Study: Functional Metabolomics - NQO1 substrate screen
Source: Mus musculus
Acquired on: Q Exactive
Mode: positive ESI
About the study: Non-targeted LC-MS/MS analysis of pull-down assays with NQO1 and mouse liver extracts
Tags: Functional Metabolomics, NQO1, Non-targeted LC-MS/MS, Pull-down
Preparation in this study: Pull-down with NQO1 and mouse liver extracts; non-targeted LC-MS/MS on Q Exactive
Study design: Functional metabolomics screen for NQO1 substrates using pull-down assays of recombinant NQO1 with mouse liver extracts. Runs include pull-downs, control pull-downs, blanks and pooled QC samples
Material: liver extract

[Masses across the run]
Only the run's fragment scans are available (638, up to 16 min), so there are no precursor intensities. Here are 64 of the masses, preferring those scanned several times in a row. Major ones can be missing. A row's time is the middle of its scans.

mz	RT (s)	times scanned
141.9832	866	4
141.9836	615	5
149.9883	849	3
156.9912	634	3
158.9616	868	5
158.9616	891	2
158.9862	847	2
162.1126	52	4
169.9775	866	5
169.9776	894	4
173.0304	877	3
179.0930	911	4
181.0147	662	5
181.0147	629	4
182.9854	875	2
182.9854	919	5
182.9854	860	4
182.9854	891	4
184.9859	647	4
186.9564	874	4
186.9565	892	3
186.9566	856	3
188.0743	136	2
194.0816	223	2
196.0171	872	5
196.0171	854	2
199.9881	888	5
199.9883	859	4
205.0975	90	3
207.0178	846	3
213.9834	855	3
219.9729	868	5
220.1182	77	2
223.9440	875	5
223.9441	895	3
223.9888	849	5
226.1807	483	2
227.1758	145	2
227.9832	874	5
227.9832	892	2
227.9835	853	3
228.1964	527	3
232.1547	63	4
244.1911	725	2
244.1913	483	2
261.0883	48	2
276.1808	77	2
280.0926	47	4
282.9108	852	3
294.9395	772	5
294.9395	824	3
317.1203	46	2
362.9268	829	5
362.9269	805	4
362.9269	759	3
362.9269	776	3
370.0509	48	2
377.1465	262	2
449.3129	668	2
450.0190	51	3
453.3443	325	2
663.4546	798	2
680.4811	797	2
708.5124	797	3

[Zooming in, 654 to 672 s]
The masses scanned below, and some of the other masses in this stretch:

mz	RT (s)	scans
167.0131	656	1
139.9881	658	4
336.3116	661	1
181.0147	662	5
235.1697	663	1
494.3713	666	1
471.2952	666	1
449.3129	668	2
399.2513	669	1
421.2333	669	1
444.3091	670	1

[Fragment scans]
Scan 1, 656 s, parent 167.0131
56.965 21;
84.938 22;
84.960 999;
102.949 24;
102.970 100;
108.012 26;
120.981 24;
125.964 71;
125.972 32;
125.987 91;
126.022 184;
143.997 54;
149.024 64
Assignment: Likely inorganic or metal-containing ion. Confidence 0.80.

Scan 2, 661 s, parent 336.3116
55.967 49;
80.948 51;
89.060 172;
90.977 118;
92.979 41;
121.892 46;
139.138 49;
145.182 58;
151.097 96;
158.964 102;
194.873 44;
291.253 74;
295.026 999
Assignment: Composition C18H42NO4+; not identified further. A better scan would help confirm this. Some main peaks are unassigned, so the spectrum may be mixed.

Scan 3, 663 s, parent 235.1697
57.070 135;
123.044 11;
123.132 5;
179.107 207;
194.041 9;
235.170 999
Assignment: Likely 3,5-Ditert-butyl-4-hydroxybenzaldehyde, CC(C)(C)c1cc(C=O)cc(C(C)(C)C)c1O (C15H22O2, [M+H]+). Confidence 0.88.
Peak assignments:
  235.170: C15H23O2+ precursor
  179.107: C11H15O2+ (C4H8 lost)
  123.044: C7H7O2+
  57.070: C4H9+
Structure candidates for C15H22O2 [M+H]+, most likely first:
  3,5-Ditert-butyl-4-hydroxybenzaldehyde, CC(C)(C)c1cc(C=O)cc(C(C)(C)C)c1O (0.88)
  3,5-Di-tert-butylsalicylaldehyde, CC(C)(C)c1cc(C=O)c(O)c(C(C)(C)C)c1 (0.06)
  other (0.06)

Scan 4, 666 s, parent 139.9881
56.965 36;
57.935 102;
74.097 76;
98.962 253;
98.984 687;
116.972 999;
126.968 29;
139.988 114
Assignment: Likely inorganic or metal-containing ion. Confidence 0.80.

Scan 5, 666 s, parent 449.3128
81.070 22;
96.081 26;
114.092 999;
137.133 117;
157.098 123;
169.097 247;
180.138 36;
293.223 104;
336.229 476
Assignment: [M+H]+ of C24H40N4O4; best candidate, uncertain: CC1(C)CC(NC(=O)N2CCCCCC2=O)CC(C)(CNC(=O)N2CCCCCC2=O)C1. Confidence 0.61. Likely class: Azepanes.
Peak assignments:
  336.229: C18H30N3O3+
  293.223: C17H29N2O2+
  169.097: C8H13N2O2+
  157.098: C7H13N2O2+
  137.133: C10H17+
  114.092: C6H12NO+
Structure candidates for C24H40N4O4 [M+H]+, most likely first:
  CC1(C)CC(NC(=O)N2CCCCCC2=O)CC(C)(CNC(=O)N2CCCCCC2=O)C1 (0.61)
  other (0.39)

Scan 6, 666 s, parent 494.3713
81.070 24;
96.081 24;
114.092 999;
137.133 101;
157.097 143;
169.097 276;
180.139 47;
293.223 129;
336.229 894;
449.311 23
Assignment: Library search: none. No formula scored well.

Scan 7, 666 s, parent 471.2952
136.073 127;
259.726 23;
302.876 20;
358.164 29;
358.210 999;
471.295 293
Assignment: Appears at about the same time as scan 5, and the two masses fit one molecule, C24H40N4O4, as [M+H]+ there and [M+Na]+ here. That would make the ion C24H40N4NaO4+.
Peak assignments:
  471.295: C24H40N4NaO4+ precursor
  358.210: C18H29N3NaO3+
  136.073: C6H11NNaO+
Structure candidates for C24H40N4O4 [M+Na]+, most likely first:
  CC1(C)CC(NC(=O)N2CCCCCC2=O)CC(C)(CNC(=O)N2CCCCCC2=O)C1 (0.22)
  CC1(CNC(=O)N2CCCCCC2=O)CCC(C)(C)C(NC(=O)N2CCCCCC2=O)C1 (0.08)
  other (0.70)

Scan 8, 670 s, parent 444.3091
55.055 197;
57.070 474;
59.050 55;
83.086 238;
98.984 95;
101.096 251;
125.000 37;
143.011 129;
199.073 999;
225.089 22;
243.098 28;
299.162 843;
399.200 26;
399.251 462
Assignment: Likely formula C20H43O7P ([M+NH4]+, ion C20H47NO7P+). Confidence 0.88. Likely class: Organic phosphoric acids and derivatives.
Peak assignments:
  399.251: C18H40O7P+ (C2H7N lost)
  299.162: C12H28O6P+
  199.073: C6H16O5P+
  143.011: C2H8O5P+
  101.096: C6H13O+
  98.984: H4O4P+
  83.086: C6H11+
  59.050: C3H7O+
  57.070: C4H9+
  55.055: C4H7+

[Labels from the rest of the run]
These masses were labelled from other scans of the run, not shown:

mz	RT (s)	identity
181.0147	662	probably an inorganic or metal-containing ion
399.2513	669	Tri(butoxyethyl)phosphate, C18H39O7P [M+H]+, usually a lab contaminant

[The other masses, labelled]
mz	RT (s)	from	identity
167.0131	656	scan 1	probably an inorganic or metal-containing ion
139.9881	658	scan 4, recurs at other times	probably an inorganic or metal-containing ion (perhaps background, or a peak's tail)
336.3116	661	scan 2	probably C18H42NO4+ (the spectrum may be mixed)
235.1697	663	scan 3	likely 3,5-Ditert-butyl-4-hydroxybenzaldehyde, C15H22O2 [M+H]+, usually a lab contaminant
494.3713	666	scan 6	unknown
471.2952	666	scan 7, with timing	probably [M+Na]+ of the molecule that gives 449.3129 (C24H40N4O4), usually a lab contaminant
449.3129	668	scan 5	tentatively CC1(C)CC(NC(=O)N2CCCCCC2=O)CC(C)(CNC(=O)N2CCCCCC2=O)C1, C24H40N4O4 [M+H]+, usually a lab contaminant
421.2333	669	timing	probably [M+Na]+ of the molecule that gives 399.2513 (Tri(butoxyethyl)phosphate), usually a lab contaminant
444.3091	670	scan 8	probably C20H43O7P [M+NH4]+

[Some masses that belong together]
- At 668 s, 2 masses probably come from one molecule, tentatively CC1(C)CC(NC(=O)N2CCCCCC2=O)CC(C)(CNC(=O)N2CCCCCC2=O)C1 (C24H40N4O4), usually a lab contaminant: 449.3129 [M+H]+ and 471.2952 [M+Na]+.
- At 669 s, 2 masses probably come from one molecule, Tri(butoxyethyl)phosphate (C18H39O7P), usually a lab contaminant: 399.2513 [M+H]+ and 421.2333 [M+Na]+.